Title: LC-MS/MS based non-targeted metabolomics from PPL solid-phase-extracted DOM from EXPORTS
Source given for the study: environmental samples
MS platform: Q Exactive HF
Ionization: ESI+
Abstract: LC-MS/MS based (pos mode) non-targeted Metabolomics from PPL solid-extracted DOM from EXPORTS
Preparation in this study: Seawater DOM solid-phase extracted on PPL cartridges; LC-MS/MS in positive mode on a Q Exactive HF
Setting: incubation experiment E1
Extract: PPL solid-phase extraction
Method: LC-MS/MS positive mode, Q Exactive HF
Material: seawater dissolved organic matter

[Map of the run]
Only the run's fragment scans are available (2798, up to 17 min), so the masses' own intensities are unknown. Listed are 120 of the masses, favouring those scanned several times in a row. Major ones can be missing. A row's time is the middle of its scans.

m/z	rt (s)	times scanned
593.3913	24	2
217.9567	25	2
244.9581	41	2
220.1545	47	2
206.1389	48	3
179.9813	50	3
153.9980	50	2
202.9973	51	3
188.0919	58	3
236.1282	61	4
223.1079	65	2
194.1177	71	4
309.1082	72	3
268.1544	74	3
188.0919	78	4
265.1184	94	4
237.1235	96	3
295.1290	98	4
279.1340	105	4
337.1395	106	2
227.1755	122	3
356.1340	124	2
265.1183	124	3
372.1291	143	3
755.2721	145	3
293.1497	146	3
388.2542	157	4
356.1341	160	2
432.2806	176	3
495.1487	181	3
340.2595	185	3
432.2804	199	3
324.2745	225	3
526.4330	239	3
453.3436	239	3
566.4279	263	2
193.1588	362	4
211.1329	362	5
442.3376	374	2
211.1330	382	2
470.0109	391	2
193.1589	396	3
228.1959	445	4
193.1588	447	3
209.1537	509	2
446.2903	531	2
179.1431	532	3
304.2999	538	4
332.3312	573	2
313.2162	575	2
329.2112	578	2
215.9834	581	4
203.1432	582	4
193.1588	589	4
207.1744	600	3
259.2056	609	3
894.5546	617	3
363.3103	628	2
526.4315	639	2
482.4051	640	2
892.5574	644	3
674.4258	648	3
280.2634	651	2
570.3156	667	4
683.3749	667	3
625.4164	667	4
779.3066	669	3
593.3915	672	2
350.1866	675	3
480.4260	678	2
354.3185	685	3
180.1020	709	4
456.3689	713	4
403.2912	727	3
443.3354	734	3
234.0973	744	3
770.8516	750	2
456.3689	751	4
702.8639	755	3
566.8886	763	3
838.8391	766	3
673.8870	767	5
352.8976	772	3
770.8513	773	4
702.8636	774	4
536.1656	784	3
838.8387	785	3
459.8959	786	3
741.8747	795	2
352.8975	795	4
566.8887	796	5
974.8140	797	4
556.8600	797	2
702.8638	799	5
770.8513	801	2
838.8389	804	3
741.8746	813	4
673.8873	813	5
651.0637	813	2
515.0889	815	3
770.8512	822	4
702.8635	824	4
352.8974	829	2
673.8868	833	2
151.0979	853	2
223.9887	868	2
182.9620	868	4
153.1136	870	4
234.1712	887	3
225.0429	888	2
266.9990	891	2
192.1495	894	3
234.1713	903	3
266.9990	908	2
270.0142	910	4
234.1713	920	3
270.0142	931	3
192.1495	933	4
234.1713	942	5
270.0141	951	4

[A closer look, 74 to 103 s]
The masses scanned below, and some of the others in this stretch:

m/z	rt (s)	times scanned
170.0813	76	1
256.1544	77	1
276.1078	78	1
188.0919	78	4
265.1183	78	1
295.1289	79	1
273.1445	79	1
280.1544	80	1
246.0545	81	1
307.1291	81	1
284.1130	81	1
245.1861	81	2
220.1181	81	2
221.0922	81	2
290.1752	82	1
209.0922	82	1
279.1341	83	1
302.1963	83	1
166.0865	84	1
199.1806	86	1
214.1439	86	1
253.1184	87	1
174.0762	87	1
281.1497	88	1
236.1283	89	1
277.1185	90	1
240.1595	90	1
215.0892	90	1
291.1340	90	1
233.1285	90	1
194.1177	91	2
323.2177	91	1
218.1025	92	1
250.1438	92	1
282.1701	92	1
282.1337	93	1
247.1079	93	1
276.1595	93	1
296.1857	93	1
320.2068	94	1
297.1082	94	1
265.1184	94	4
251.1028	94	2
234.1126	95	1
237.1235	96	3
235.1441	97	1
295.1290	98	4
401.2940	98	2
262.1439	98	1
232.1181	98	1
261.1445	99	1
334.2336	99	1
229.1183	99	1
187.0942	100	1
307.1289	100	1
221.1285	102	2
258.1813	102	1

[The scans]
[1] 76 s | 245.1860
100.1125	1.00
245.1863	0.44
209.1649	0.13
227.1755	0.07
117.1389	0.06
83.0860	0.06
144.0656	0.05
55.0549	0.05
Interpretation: Likely formula C12H24N2O3 ([M+H]+, ion C12H25N2O3+).
Structure candidates for C12H24N2O3 [M+H]+, most likely first:
22% 6-(6-aminohexylamino)-6-oxohexanoic acid, NCCCCCCNC(=O)CCCCC(=O)O (in silico)
78% something else
Fragment ions:
245.1863 = C12H25N2O3+ precursor
227.1755 = C12H23N2O2+ (H2O lost)
209.1649 = C12H21N2O+ (2 H2O lost)
144.0656 = C6H10NO3+
117.1389 = C6H17N2+
100.1125 = C6H14N+
83.0860 = C6H11+
55.0549 = C4H7+

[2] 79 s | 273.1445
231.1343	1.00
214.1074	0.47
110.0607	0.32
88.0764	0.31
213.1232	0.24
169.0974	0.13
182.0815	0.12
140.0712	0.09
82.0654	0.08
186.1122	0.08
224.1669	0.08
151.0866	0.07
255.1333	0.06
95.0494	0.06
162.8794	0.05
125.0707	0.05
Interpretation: Ion formula C12H21N2O5+; adduct and structure open.
Fragment ions:
231.1343 = C10H19N2O4+ (C2H2O lost)
214.1074 = C10H16NO4+ (C2H5NO lost)
213.1232 = C10H17N2O3+ (C2H4O2 lost)
186.1122 = C9H16NO3+ (C3H5NO2 lost)
182.0815 = C9H12NO3+ (C3H9NO2 lost)
169.0974 = C8H13N2O2+
151.0866 = C8H11N2O+
140.0712 = C7H10NO2+
125.0707 = C6H9N2O+
110.0607 = C6H8NO+
95.0494 = C6H7O+
88.0764 = C4H10NO+
82.0654 = C5H8N+

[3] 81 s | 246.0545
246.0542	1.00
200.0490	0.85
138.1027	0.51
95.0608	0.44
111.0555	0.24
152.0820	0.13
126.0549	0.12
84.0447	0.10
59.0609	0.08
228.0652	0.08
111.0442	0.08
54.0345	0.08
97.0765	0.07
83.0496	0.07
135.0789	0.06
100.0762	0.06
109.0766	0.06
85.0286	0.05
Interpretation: Ion formula C8H12N3O4S+; adduct and structure open.
Fragment ions:
246.0542 = C8H12N3O4S+ precursor
200.0490 = C7H10N3O2S+ (CH2O2 lost)
152.0820 = C7H10N3O+ (CH2O3S lost)
138.1027 = C7H12N3+
126.0549 = C6H8NO2+
111.0555 = C5H7N2O+
111.0442 = C6H7O2+
109.0766 = C6H9N2+
100.0762 = C5H10NO+
97.0765 = C5H9N2+
95.0608 = C5H7N2+
85.0286 = C4H5O2+
84.0447 = C4H6NO+
83.0496 = C5H7O+
59.0609 = C2H7N2+
54.0345 = C3H4N+

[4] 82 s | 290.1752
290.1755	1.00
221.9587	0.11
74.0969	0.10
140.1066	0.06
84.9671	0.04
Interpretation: Best ion formula, uncertain: C17H24NO3+.
Fragment ions:
290.1755 = C17H24NO3+ precursor
140.1066 = C8H14NO+
74.0969 = C4H12N+

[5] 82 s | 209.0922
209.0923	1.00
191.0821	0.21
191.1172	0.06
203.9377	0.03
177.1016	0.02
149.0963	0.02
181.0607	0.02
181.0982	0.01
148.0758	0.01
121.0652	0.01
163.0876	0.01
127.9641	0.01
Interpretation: Ion formula C10H13N2O3+; adduct and structure open.
Structure candidates for C10H12N2O3 [M+H]+, most likely first:
35% Allobarbital, C=CCC1(CC=C)C(=O)NC(=O)NC1=O
65% something else
Fragment ions:
209.0923 = C10H13N2O3+ precursor
191.0821 = C10H11N2O2+ (H2O lost)
181.0982 = C9H13N2O2+ (CO lost)
181.0607 = C8H9N2O3+ (C2H4 lost)
163.0876 = C9H11N2O+ (CH2O2 lost)
148.0758 = C9H10NO+ (CH3NO2 lost)
121.0652 = C8H9O+ (C2H4N2O2 lost)

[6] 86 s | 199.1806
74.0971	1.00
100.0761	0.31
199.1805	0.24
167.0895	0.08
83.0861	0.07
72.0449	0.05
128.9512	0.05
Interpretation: Likely formula C11H22N2O ([M+H]+, ion C11H23N2O+).
Structure candidates for C11H22N2O [M+H]+, most likely first:
20% 3-cyclohexyl-1,1-diethylurea, CCN(CC)C(=O)NC1CCCCC1
80% something else
Fragment ions:
199.1805 = C11H23N2O+ precursor
100.0761 = C5H10NO+ (C6H13N lost)
83.0861 = C6H11+
74.0971 = C4H12N+
72.0449 = C3H6NO+

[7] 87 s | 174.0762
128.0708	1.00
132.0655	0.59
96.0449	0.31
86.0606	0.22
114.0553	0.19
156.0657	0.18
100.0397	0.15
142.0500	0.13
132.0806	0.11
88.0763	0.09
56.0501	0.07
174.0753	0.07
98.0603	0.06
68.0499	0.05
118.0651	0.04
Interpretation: Likely formula C7H11NO4 ([M+H]+, ion C7H12NO4+). Likely class: Carboxylic acids and derivatives.
Fragment ions:
174.0753 = C7H12NO4+ precursor
156.0657 = C7H10NO3+ (H2O lost)
142.0500 = C6H8NO3+ (CH4O lost)
132.0655 = C5H10NO3+ (C2H2O lost)
128.0708 = C6H10NO2+ (CH2O2 lost)
114.0553 = C5H8NO2+ (C2H4O2 lost)
100.0397 = C4H6NO2+ (C3H6O2 lost)
98.0603 = C5H8NO+ (C2H4O3 lost)
96.0449 = C5H6NO+ (C2H6O3 lost)
88.0763 = C4H10NO+ (C3H2O3 lost)
86.0606 = C4H8NO+ (C3H4O3 lost)
68.0499 = C4H6N+
56.0501 = C3H6N+

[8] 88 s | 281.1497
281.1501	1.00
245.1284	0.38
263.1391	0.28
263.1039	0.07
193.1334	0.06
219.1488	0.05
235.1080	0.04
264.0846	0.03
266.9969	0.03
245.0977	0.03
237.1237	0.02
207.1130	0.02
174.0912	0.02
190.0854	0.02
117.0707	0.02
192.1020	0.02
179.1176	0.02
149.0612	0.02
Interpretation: Ion formula C14H21N2O4+; adduct and structure open.
Structure candidates for C14H20N2O4 [M+H]+, most likely first:
15% NCCCC(NC(Cc1ccccc1)C(=O)O)C(=O)O
9% 2,5-bis(propylamino)terephthalic acid, CCCNc1cc(C(=O)O)c(NCCC)cc1C(=O)O
76% something else
Fragment ions:
281.1501 = C14H21N2O4+ precursor
263.1391 = C14H19N2O3+ (H2O lost)
245.1284 = C14H17N2O2+ (2 H2O lost)
237.1237 = C12H17N2O3+ (C2H4O lost)
235.1080 = C12H15N2O3+ (C2H6O lost)
219.1488 = C13H19N2O+ (CH2O3 lost)
207.1130 = C11H15N2O2+ (C3H6O2 lost)
193.1334 = C11H17N2O+ (C3H4O3 lost)
192.1020 = C11H14NO2+ (C3H7NO2 lost)
179.1176 = C10H15N2O+
174.0912 = C11H12NO+
117.0707 = C9H9+

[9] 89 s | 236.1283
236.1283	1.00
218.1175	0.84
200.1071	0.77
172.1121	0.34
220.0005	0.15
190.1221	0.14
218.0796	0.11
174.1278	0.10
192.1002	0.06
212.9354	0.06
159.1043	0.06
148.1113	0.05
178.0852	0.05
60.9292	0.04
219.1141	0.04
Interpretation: Likely formula C13H17NO3 ([M+H]+, ion C13H18NO3+).
Structure candidates for C13H17NO3 [M+H]+, most likely first:
8% Virosine B, O=C1C=C2CC3C(O)CC2(O1)C1CCCCN31
4% O=C1C=C2CC(O)C3CC2(O1)C1CCCCN31
88% something else
Fragment ions:
236.1283 = C13H18NO3+ precursor
218.1175 = C13H16NO2+ (H2O lost)
200.1071 = C13H14NO+ (2 H2O lost)
174.1278 = C12H16N+ (CH2O3 lost)
172.1121 = C12H14N+ (CH2O2 + H2O lost)

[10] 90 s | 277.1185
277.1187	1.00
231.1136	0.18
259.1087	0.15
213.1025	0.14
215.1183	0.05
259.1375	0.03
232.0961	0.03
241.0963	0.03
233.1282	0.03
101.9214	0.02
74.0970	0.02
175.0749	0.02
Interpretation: Ion formula C14H17N2O4+; adduct and structure open.
Fragment ions:
277.1187 = C14H17N2O4+ precursor
259.1087 = C14H15N2O3+ (H2O lost)
233.1282 = C13H17N2O2+ (CO2 lost)
231.1136 = C13H15N2O2+ (CH2O2 lost)
215.1183 = C13H15N2O+ (CH2O3 lost)
213.1025 = C13H13N2O+ (CH2O2 + H2O lost)
175.0749 = C11H11O2+
74.0970 = C4H12N+

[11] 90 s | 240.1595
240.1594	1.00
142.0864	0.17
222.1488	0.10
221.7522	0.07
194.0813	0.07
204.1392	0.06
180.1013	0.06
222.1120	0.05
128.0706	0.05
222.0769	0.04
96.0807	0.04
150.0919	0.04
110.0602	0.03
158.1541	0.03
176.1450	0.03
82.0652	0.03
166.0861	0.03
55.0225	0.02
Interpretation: Ion formula C13H22NO3+; adduct and structure open.
Fragment ions:
240.1594 = C13H22NO3+ precursor
222.1488 = C13H20NO2+ (H2O lost)
204.1392 = C13H18NO+ (2 H2O lost)
166.0861 = C9H12NO2+ (C4H10O lost)
158.1541 = C9H20NO+ (C4H2O2 lost)
150.0919 = C9H12NO+ (C4H10O2 lost)
142.0864 = C7H12NO2+ (C6H10O lost)
128.0706 = C6H10NO2+
110.0602 = C6H8NO+
96.0807 = C6H10N+
82.0652 = C5H8N+

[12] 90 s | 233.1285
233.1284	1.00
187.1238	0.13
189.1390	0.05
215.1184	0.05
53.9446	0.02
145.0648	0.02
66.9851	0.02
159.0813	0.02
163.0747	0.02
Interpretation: Ion formula C13H17N2O2+; adduct and structure open.
Fragment ions:
233.1284 = C13H17N2O2+ precursor
215.1184 = C13H15N2O+ (H2O lost)
189.1390 = C12H17N2+ (CO2 lost)
187.1238 = C12H15N2+ (CH2O2 lost)
159.0813 = C11H11O+ (C2H6N2O lost)
145.0648 = C10H9O+ (C3H8N2O lost)

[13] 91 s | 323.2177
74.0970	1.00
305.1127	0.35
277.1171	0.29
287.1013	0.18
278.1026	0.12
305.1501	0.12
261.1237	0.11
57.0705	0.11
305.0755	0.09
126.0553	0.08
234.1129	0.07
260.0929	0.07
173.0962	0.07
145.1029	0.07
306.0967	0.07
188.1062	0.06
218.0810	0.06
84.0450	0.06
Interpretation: Best ion formula, uncertain: C14H31N2O6+. This ion alone may not settle the call.

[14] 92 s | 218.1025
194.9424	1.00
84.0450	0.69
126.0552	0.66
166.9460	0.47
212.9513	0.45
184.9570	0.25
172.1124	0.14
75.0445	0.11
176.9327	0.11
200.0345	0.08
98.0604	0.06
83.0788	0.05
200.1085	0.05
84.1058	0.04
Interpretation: Ion formula C9H16NO5+; adduct and structure open. This scan alone may not settle the call.

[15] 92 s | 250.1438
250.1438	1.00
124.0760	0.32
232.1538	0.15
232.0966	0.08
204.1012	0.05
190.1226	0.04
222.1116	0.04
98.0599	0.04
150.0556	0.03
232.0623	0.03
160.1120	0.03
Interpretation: Ion formula C14H20NO3+; adduct and structure open.
Fragment ions:
250.1438 = C14H20NO3+ precursor
190.1226 = C12H16NO+ (C2H4O2 lost)
160.1120 = C11H14N+ (C3H6O3 lost)
150.0556 = C8H8NO2+
124.0760 = C7H10NO+
98.0599 = C5H8NO+

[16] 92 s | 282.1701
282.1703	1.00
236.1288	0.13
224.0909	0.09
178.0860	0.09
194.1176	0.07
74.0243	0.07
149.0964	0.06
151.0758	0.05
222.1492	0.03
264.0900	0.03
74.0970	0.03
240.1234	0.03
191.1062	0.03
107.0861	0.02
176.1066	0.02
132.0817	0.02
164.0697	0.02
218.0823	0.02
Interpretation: Ion formula C15H24NO4+; adduct and structure open.
Fragment ions:
282.1703 = C15H24NO4+ precursor
240.1234 = C12H18NO4+ (C3H6 lost)
236.1288 = C13H18NO3+ (C2H6O lost)
222.1492 = C13H20NO2+ (C2H4O2 lost)
194.1176 = C11H16NO2+ (C4H8O2 lost)
178.0860 = C10H12NO2+
176.1066 = C11H14NO+
151.0758 = C9H11O2+
149.0964 = C10H13O+
132.0817 = C9H10N+
107.0861 = C8H11+
74.0970 = C4H12N+
74.0243 = C2H4NO2+

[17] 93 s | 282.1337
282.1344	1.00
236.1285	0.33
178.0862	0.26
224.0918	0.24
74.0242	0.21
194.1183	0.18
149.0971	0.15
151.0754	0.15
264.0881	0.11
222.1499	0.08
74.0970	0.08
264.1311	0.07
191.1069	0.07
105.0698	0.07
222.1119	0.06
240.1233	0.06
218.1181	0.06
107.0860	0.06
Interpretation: Likely formula C14H19NO5 ([M+H]+, ion C14H20NO5+).
Structure candidates for C14H19NO5 [M+H]+, most likely first:
22% CC(=O)C=CC=C(C)C1CNC(C(=O)O)C1CC(=O)O (in silico)
78% something else
Fragment ions:
282.1344 = C14H20NO5+ precursor
240.1233 = C12H18NO4+ (C2H2O lost)
236.1285 = C13H18NO3+ (CH2O2 lost)
224.0918 = C11H14NO4+ (C3H6O lost)
218.1181 = C13H16NO2+ (CH2O2 + H2O lost)
194.1183 = C11H16NO2+ (C3H4O3 lost)
191.1069 = C12H15O2+ (C2H5NO3 lost)
178.0862 = C10H12NO2+
151.0754 = C9H11O2+
149.0971 = C10H13O+
107.0860 = C8H11+
105.0698 = C8H9+
74.0970 = C4H12N+
74.0242 = C2H4NO2+

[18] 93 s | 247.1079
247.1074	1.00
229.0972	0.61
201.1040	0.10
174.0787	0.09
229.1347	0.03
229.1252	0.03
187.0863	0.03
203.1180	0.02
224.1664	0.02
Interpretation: Likely formula C13H14N2O3 ([M+H]+, ion C13H15N2O3+).
Fragment ions:
247.1074 = C13H15N2O3+ precursor
229.0972 = C13H13N2O2+ (H2O lost)
203.1180 = C12H15N2O+ (CO2 lost)
187.0863 = C11H11N2O+ (C2H4O2 lost)
174.0787 = C10H10N2O+•

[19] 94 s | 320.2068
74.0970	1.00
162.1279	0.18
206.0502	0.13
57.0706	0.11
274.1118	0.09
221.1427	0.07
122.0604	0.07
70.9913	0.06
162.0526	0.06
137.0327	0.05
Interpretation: Tentative formulas, best first: C15H30NO6+ 0.53. Assuming C15H30NO6+: peaks explained: 162.1279 C11H16N+, 122.0604 C7H8NO+, 74.0970 C4H12N+, 57.0706 C4H9+. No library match.

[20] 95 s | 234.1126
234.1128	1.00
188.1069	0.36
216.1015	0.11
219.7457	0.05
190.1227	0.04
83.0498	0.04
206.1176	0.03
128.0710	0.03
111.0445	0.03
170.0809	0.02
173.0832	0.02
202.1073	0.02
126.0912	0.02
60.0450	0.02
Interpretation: Ion formula C13H16NO3+; adduct and structure open.
Fragment ions:
234.1128 = C13H16NO3+ precursor
206.1176 = C12H16NO2+ (CO lost)
190.1227 = C12H16NO+ (CO2 lost)
188.1069 = C12H14NO+ (CH2O2 lost)
170.0809 = C8H12NO3+ (C5H4 lost)
128.0710 = C6H10NO2+
126.0912 = C7H12NO+
111.0445 = C6H7O2+
83.0498 = C5H7O+
60.0450 = C2H6NO+

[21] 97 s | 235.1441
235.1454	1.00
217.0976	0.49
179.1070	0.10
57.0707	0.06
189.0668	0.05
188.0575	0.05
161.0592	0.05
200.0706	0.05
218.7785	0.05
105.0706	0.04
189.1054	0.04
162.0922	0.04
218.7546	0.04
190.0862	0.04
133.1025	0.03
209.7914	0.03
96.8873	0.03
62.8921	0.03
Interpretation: Ion formula C13H19N2O2+; adduct and structure open. This ion alone may not settle the call.

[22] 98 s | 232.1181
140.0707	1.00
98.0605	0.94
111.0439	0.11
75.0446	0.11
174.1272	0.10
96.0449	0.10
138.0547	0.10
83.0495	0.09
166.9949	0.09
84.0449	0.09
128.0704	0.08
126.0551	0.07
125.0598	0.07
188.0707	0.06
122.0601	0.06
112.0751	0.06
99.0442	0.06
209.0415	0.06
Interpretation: Ion formula C10H18NO5+; adduct and structure open.
Fragment ions:
140.0707 = C7H10NO2+ (C3H8O3 lost)
138.0547 = C7H8NO2+
128.0704 = C6H10NO2+
126.0551 = C6H8NO2+
125.0598 = C7H9O2+
122.0601 = C7H8NO+
112.0751 = C6H10NO+
111.0439 = C6H7O2+
99.0442 = C5H7O2+
98.0605 = C5H8NO+
96.0449 = C5H6NO+
84.0449 = C4H6NO+
83.0495 = C5H7O+
75.0446 = C3H7O2+

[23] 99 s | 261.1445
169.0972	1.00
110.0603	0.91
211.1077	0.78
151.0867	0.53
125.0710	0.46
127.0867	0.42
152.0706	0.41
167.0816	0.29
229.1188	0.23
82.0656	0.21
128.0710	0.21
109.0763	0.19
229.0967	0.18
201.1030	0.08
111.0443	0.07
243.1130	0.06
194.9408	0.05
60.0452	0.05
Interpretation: Likely formula C11H20N2O5 ([M+H]+, ion C11H21N2O5+). Likely class: Organooxygen compounds.
Fragment ions:
229.1188 = C10H17N2O4+ (CH4O lost)
211.1077 = C10H15N2O3+
169.0972 = C8H13N2O2+ (C3H8O3 lost)
167.0816 = C8H11N2O2+
152.0706 = C8H10NO2+
151.0867 = C8H11N2O+
128.0710 = C6H10NO2+
127.0867 = C6H11N2O+
125.0710 = C6H9N2O+
111.0443 = C6H7O2+
110.0603 = C6H8NO+
109.0763 = C6H9N2+
82.0656 = C5H8N+
60.0452 = C2H6NO+

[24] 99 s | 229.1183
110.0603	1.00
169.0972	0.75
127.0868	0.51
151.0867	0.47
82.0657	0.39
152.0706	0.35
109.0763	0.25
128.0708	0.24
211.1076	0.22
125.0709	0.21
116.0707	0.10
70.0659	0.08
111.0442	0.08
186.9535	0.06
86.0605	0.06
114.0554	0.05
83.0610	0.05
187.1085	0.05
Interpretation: Ion formula C10H17N2O4+; adduct and structure open.
Fragment ions:
211.1076 = C10H15N2O3+ (H2O lost)
187.1085 = C8H15N2O3+ (C2H2O lost)
169.0972 = C8H13N2O2+ (C2H4O2 lost)
152.0706 = C8H10NO2+ (C2H7NO2 lost)
151.0867 = C8H11N2O+ (C2H6O3 lost)
128.0708 = C6H10NO2+
127.0868 = C6H11N2O+
125.0709 = C6H9N2O+
116.0707 = C5H10NO2+
114.0554 = C5H8NO2+
111.0442 = C6H7O2+
110.0603 = C6H8NO+
109.0763 = C6H9N2+
86.0605 = C4H8NO+
83.0610 = C4H7N2+
82.0657 = C5H8N+
70.0659 = C4H8N+

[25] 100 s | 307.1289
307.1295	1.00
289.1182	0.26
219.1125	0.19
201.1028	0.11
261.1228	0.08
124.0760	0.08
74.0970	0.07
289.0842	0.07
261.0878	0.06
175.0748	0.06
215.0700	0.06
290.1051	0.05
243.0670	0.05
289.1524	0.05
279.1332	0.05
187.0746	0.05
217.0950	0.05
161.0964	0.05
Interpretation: Ion formula C15H19N2O5+; adduct and structure open.
Fragment ions:
307.1295 = C15H19N2O5+ precursor
289.1182 = C15H17N2O4+ (H2O lost)
261.0878 = C13H13N2O4+ (C2H6O lost)
219.1125 = C12H15N2O2+ (C3H4O3 lost)
215.0700 = C13H11O3+ (C2H8N2O2 lost)
201.1028 = C12H13N2O+
161.0964 = C11H13O+
124.0760 = C7H10NO+
74.0970 = C4H12N+

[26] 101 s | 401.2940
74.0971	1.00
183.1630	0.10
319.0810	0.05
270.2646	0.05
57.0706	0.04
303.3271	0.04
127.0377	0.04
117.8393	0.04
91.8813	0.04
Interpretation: Fragments with one fitting formula: 74.0971 C4H12N+. Tentative formulas, best first: C28H37N2+ 0.09. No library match.

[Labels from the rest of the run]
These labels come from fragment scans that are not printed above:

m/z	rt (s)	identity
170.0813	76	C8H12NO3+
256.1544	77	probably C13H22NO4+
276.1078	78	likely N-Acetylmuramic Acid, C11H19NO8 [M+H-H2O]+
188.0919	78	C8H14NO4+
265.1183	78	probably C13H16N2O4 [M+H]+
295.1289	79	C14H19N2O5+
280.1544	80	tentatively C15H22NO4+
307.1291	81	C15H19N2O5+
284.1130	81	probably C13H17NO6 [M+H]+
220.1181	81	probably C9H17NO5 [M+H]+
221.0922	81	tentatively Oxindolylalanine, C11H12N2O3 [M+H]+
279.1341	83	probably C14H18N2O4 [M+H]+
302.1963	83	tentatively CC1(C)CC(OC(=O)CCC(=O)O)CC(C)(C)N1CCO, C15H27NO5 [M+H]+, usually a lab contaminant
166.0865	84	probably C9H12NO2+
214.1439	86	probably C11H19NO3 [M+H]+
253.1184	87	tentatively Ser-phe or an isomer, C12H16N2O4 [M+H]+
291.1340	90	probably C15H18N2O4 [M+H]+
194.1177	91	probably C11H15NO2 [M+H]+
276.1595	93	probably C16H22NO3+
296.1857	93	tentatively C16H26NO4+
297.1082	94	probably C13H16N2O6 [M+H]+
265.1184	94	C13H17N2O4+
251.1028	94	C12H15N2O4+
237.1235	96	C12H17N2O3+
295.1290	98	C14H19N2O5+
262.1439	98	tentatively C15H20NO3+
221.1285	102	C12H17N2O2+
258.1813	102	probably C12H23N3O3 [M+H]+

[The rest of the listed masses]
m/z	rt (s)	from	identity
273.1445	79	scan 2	C12H21N2O5+
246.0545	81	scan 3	C8H12N3O4S+
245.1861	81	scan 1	probably C12H24N2O3 [M+H]+
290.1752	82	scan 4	tentatively C17H24NO3+
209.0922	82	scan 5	C10H13N2O3+
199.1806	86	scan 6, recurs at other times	probably C11H22N2O [M+H]+ (perhaps background, or a peak's tail)
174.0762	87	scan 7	probably C7H11NO4 [M+H]+
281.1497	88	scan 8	C14H21N2O4+
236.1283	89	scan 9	probably C13H17NO3 [M+H]+
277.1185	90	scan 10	C14H17N2O4+
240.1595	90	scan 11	C13H22NO3+
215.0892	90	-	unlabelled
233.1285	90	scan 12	C13H17N2O2+
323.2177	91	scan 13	tentatively C14H31N2O6+
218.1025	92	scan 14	probably C9H16NO5+
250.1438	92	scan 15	C14H20NO3+
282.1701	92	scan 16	C15H24NO4+
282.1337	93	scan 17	probably C14H19NO5 [M+H]+
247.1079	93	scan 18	probably C13H14N2O3 [M+H]+
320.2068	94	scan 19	unlabelled
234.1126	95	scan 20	C13H16NO3+
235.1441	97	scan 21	probably C13H19N2O2+
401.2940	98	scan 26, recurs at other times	unlabelled (perhaps background, or a peak's tail)
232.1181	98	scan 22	C10H18NO5+
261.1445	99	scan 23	probably C11H20N2O5 [M+H]+
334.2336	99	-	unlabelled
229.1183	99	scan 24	C10H17N2O4+
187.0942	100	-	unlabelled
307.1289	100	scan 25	C15H19N2O5+